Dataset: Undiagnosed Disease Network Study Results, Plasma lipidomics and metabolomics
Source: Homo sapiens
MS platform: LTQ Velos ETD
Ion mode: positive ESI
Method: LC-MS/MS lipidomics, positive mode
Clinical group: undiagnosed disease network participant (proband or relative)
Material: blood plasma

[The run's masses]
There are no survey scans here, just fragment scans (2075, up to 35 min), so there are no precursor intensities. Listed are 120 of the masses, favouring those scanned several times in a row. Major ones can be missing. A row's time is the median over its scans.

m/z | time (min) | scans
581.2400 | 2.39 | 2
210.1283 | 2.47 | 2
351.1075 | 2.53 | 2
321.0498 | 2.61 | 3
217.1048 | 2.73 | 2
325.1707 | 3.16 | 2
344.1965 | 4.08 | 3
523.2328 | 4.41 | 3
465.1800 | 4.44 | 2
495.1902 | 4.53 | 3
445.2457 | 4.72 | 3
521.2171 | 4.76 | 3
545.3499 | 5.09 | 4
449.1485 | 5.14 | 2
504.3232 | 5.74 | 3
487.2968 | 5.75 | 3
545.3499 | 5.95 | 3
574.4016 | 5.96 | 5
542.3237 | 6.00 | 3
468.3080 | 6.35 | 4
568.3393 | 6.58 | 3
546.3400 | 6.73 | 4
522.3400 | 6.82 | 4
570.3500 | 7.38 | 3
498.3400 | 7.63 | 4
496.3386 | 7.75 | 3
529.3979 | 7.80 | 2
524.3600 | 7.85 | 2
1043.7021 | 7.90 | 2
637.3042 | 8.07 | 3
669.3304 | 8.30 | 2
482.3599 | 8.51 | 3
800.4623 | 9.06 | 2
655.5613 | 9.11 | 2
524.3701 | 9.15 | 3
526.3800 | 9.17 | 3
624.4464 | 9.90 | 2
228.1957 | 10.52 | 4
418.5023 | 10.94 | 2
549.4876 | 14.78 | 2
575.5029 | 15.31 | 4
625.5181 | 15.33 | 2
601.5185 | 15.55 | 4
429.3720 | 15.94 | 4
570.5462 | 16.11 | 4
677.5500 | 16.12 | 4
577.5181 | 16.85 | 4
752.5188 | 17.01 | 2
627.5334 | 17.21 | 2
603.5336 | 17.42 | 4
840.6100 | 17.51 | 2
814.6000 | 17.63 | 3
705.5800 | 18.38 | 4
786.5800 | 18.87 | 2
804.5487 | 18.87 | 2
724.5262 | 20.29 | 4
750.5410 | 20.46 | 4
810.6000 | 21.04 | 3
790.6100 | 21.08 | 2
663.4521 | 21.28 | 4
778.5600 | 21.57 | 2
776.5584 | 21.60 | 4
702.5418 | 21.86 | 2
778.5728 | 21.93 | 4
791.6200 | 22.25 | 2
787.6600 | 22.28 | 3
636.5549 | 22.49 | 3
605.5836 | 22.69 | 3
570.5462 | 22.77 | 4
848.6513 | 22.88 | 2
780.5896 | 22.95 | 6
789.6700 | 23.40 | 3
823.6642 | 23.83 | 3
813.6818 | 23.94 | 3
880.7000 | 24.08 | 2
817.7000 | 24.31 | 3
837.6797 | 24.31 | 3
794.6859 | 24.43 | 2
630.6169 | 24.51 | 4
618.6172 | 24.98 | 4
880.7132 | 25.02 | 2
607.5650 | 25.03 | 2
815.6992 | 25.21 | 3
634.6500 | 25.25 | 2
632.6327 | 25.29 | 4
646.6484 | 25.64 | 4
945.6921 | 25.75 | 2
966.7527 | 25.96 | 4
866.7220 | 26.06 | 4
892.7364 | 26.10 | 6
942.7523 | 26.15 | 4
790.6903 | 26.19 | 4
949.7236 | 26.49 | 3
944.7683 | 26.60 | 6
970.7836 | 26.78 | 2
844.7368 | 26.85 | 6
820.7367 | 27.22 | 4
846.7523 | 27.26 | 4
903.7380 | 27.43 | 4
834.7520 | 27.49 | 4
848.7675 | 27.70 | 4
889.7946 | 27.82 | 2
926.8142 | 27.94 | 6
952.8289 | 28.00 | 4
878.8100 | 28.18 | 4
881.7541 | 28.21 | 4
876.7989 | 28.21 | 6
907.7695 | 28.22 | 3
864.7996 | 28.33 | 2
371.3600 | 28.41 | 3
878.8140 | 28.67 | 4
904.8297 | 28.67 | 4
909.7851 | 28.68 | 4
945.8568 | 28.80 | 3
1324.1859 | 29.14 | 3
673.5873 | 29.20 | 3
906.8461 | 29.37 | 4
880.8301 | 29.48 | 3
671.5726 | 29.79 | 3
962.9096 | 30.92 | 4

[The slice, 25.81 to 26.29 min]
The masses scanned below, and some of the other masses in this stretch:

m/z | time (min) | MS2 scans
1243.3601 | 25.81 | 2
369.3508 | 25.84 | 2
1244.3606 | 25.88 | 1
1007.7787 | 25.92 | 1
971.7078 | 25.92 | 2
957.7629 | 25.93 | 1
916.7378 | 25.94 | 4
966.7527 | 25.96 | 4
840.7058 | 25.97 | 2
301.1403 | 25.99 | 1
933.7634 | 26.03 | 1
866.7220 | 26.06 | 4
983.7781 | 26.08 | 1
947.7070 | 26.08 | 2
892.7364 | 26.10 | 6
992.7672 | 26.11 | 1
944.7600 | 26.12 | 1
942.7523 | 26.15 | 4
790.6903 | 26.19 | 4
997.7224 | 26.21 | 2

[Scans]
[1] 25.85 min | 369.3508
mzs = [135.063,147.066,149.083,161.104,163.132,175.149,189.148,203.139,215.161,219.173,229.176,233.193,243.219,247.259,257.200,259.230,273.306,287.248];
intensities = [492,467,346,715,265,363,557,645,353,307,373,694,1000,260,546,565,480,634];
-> Ion formula C27H45+; adduct and structure open. This scan alone may not settle the call. Some main peaks are unassigned, so the spectrum may be mixed.

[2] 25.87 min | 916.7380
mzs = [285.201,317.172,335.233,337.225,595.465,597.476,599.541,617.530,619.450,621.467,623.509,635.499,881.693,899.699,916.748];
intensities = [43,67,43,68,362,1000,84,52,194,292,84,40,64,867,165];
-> Ion formula probably C59H98NO6+.

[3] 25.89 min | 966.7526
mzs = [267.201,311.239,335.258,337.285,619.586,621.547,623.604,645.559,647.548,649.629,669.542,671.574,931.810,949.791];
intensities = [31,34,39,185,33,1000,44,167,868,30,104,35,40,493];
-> Ion formula probably C63H100NO6+. This scan alone may not settle the call.
Annotated peaks: 669.542 = C43H73O5+ | 647.548 = C40H73NO5+• | 645.559 = C45H73O2+ | 621.547 = C39H73O5+

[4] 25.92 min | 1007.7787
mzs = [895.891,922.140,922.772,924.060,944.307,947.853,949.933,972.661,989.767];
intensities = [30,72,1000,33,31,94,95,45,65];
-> Ion formula C65H103N2O6+; adduct and structure open. This ion alone may not settle the call.

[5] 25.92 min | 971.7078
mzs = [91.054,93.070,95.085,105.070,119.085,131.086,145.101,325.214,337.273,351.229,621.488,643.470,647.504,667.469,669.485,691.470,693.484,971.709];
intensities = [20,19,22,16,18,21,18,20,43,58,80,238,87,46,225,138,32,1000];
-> Ion formula probably C63H96NaO6+.
Annotated peaks: 971.709 = C63H96NaO6+ precursor | 667.469 = C43H64NaO4+ | 647.504 = C43H67O4+ | 351.229 = C22H32NaO2+ | 337.273 = C21H37O3+ | 325.214 = C20H30NaO2+ | 145.101 = C11H13+ | 131.086 = C10H11+ | 119.085 = C9H11+ | 105.070 = C8H9+ | 95.085 = C7H11+ | 93.070 = C7H9+ | 91.054 = C7H7+

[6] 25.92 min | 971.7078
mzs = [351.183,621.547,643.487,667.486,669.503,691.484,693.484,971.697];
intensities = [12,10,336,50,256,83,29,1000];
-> C63H96NaO6+; most likely C63H96O6 as [M+Na]+. No structure assigned. Likely class: Glycerolipids. This scan alone may not settle the call.
Annotated peaks: 667.486 = C47H64NaO+

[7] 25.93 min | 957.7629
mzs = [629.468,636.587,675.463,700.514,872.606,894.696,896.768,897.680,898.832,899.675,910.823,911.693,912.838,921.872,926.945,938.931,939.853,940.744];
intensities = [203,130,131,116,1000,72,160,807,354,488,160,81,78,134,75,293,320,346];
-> Ion formula probably C61H101N2O6+. This ion alone may not settle the call.

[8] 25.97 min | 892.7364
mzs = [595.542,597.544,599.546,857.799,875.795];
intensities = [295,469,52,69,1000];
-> Ion formula probably C57H98NO6+. Some main peaks are unassigned, so the spectrum may be mixed.

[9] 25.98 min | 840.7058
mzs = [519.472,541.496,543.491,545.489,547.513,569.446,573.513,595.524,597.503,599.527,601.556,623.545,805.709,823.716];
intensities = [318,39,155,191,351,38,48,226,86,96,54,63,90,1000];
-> Ion formula probably C53H94NO6+.

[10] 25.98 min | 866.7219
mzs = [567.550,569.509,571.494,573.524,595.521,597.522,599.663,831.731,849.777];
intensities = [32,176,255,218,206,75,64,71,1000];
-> Ion formula probably C55H96NO6+. Some main peaks are unassigned, so the spectrum may be mixed.

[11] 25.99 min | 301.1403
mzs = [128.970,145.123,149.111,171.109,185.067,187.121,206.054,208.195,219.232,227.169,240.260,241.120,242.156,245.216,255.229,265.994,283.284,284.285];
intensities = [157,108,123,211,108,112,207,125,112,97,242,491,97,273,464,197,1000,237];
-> Ion formula probably C16H22NaO4+.

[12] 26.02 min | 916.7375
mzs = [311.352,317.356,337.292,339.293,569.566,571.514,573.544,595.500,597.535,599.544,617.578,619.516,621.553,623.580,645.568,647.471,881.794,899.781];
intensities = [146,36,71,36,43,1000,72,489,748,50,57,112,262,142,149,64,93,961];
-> Ion formula probably C59H98NO6+.

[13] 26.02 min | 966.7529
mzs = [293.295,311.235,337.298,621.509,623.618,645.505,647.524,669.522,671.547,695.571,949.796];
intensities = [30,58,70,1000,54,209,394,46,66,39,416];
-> Appears at about the same time as scan 6, and together they fit one molecule, C63H96O6, as [M+Na]+ there and [M+NH4]+ here. The ion is then C63H100NO6+.
Annotated peaks: 669.522 = C46H69O3+ | 647.524 = C40H71O6+ | 645.505 = C47H65O+ | 621.509 = C38H69O6+

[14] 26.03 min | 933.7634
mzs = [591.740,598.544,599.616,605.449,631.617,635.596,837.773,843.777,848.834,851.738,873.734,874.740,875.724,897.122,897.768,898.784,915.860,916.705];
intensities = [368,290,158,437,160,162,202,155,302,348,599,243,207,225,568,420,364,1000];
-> Ion formula probably C59H101N2O6+. This ion alone may not settle the call.

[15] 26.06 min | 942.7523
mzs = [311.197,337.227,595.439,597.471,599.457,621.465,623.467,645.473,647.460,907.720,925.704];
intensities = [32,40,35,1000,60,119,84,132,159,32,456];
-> Ion formula probably C61H100NO6+. This scan alone may not settle the call.

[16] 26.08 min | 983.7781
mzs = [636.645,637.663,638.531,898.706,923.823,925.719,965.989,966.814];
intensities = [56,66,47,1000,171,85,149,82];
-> Ion formula probably C63H103N2O6+. This ion alone may not settle the call.
Annotated peaks: 898.706 = C62H92NO3+ | 638.531 = C45H68NO+ | 637.663 = C46H85+ | 636.645 = C45H82N+

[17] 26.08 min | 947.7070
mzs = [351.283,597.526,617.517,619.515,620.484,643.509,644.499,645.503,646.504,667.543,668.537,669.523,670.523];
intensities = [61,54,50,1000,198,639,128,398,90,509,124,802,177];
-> Ion formula C61H96NaO6+; adduct and structure open. Likely class: Glycerolipids. This scan alone may not settle the call.
Annotated peaks: 643.509 = C44H67O3+ | 597.526 = C40H69O3+

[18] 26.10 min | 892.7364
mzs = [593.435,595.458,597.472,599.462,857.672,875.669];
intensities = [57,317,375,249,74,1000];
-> Ion formula C57H98NO6+; adduct and structure open. This scan alone may not settle the call. Some main peaks are unassigned, so the spectrum may be mixed.

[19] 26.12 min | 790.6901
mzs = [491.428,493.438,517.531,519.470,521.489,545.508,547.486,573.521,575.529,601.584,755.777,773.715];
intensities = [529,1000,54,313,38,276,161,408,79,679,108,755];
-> Ion formula probably C49H92NO6+.

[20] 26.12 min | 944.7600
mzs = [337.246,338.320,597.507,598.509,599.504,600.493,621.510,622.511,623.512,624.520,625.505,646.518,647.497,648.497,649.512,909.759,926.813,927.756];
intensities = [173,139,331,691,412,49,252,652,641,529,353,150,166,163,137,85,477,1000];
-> Ion formula probably C61H100NO6+. The selected precursor is its M+2 isotope peak.

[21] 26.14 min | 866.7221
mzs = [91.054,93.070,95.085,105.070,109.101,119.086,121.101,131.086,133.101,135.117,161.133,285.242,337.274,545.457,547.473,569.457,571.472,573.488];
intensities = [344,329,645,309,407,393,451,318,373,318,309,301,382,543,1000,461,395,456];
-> Level 3: TG 52:7 | C55H92O6 | [M+NH4]+.
Annotated peaks: 573.488 = C37H65O4+ | 571.472 = C37H63O4+ | 569.457 = C37H61O4+ | 547.473 = C35H63O4+ | 545.457 = C35H61O4+ | 337.274 = C21H37O3+ | 285.242 = C17H33O3+ | 161.133 = C12H17+ | 135.117 = C10H15+ | 133.101 = C10H13+ | 131.086 = C10H11+ | 121.101 = C9H13+ | 119.086 = C9H11+ | 109.101 = C8H13+ | 105.070 = C8H9+ | 95.085 = C7H11+ | 93.070 = C7H9+ | 91.054 = C7H7+

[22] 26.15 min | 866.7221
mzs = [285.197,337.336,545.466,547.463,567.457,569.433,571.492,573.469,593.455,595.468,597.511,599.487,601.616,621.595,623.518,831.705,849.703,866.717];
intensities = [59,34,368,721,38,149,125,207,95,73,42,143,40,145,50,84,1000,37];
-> Ion formula probably C55H96NO6+.

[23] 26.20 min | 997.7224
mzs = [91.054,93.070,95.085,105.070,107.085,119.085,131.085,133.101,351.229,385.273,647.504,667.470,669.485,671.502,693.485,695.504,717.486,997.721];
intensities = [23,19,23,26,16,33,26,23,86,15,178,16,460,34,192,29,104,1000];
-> Ion formula probably C65H98NaO6+.
Annotated peaks: 997.721 = C65H98NaO6+ precursor | 695.504 = C47H67O4+ | 647.504 = C43H67O4+ | 351.229 = C22H32NaO2+ | 133.101 = C10H13+ | 131.085 = C10H11+ | 119.085 = C9H11+ | 105.070 = C8H9+ | 95.085 = C7H11+ | 93.070 = C7H9+ | 91.054 = C7H7+

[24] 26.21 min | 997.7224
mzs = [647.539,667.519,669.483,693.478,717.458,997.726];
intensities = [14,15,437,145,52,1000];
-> Ion formula probably C65H98NaO6+.
Annotated peaks: 997.726 = C65H98NaO6+ precursor | 669.483 = C43H66NaO4+

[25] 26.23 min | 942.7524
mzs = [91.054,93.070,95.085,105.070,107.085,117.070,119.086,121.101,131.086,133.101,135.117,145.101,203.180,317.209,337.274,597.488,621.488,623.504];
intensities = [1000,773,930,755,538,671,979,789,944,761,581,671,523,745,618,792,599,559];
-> [M+NH4]+ of TG 58:11, C61H96O6 (rule-based lipid annotation).
Annotated peaks: 623.504 = C41H67O4+ | 621.488 = C41H65O4+ | 597.488 = C39H65O4+ | 337.274 = C21H37O3+ | 203.180 = C15H23+ | 145.101 = C11H13+ | 135.117 = C10H15+ | 133.101 = C10H13+ | 131.086 = C10H11+ | 121.101 = C9H13+ | 119.086 = C9H11+ | 117.070 = C9H9+ | 107.085 = C8H11+ | 105.070 = C8H9+ | 95.085 = C7H11+ | 93.070 = C7H9+ | 91.054 = C7H7+

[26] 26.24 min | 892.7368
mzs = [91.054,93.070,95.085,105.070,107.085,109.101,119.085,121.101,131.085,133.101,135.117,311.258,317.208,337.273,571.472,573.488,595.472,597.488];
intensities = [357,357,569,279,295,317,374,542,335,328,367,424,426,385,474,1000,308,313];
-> Lipid: TG 54:8 (C57H94O6, [M+NH4]+).
Annotated peaks: 597.488 = C39H65O4+ | 595.472 = C39H63O4+ | 573.488 = C37H65O4+ | 571.472 = C37H63O4+ | 337.273 = C21H37O3+ | 311.258 = C19H35O3+ | 135.117 = C10H15+ | 133.101 = C10H13+ | 131.085 = C10H11+ | 121.101 = C9H13+ | 119.085 = C9H11+ | 109.101 = C8H13+ | 107.085 = C8H11+ | 105.070 = C8H9+ | 95.085 = C7H11+ | 93.070 = C7H9+ | 91.054 = C7H7+

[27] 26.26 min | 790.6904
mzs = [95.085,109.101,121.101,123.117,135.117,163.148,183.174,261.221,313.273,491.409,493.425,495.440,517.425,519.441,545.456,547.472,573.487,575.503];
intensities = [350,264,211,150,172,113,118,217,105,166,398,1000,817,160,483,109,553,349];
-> triacylglycerol; TG 46:3; C49H88O6; [M+NH4]+.
Annotated peaks: 575.503 = C37H67O4+ | 573.487 = C37H65O4+ | 547.472 = C35H63O4+ | 545.456 = C35H61O4+ | 519.441 = C33H59O4+ | 517.425 = C33H57O4+ | 495.440 = C31H59O4+ | 493.425 = C31H57O4+ | 491.409 = C31H55O4+ | 313.273 = C19H37O3+ | 261.221 = C18H29O+ | 183.174 = C12H23O+ | 163.148 = C12H19+ | 135.117 = C10H15+ | 123.117 = C9H15+ | 121.101 = C9H13+ | 109.101 = C8H13+ | 95.085 = C7H11+

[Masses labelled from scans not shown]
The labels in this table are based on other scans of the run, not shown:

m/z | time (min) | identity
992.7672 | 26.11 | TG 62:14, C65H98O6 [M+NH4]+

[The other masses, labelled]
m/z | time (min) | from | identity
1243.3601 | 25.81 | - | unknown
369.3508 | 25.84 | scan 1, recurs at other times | probably C27H45+ (the spectrum may be mixed) (perhaps background, or a peak's tail)
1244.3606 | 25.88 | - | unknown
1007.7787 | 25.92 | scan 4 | probably C65H103N2O6+
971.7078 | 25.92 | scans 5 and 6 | probably C63H96O6 [M+Na]+
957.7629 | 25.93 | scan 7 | tentatively C61H101N2O6+
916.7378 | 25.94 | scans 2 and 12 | tentatively C59H98NO6+
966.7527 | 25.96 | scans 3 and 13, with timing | probably [M+NH4]+ of the molecule that gives 971.7078 (C63H96O6)
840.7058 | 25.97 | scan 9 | tentatively C53H94NO6+
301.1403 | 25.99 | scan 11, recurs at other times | tentatively C16H22NaO4+ (perhaps background, or a peak's tail)
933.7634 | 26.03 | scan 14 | tentatively C59H101N2O6+
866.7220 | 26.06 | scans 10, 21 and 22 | TG 52:7, C55H92O6 [M+NH4]+
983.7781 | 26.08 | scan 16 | tentatively C63H103N2O6+
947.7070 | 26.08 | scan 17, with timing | probably [M+Na]+ of the molecule that gives 942.7523 (TG 58:11)
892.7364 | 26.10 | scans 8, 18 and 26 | TG 54:8, C57H94O6 [M+NH4]+
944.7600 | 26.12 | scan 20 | perhaps an isotope peak of C61H100NO6+
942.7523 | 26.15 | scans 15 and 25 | TG 58:11, C61H96O6 [M+NH4]+
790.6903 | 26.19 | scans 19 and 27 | TG 46:3, C49H88O6 [M+NH4]+
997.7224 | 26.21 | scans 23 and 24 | tentatively C65H98NaO6+

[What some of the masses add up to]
- At 25.92 min, 2 masses probably come from one molecule, C63H96O6: 971.7078 [M+Na]+ and 966.7527 [M+NH4]+.
- At 26.15 min, 2 masses probably come from one molecule, TG 58:11 (C61H96O6): 942.7523 [M+NH4]+ and 947.7070 [M+Na]+.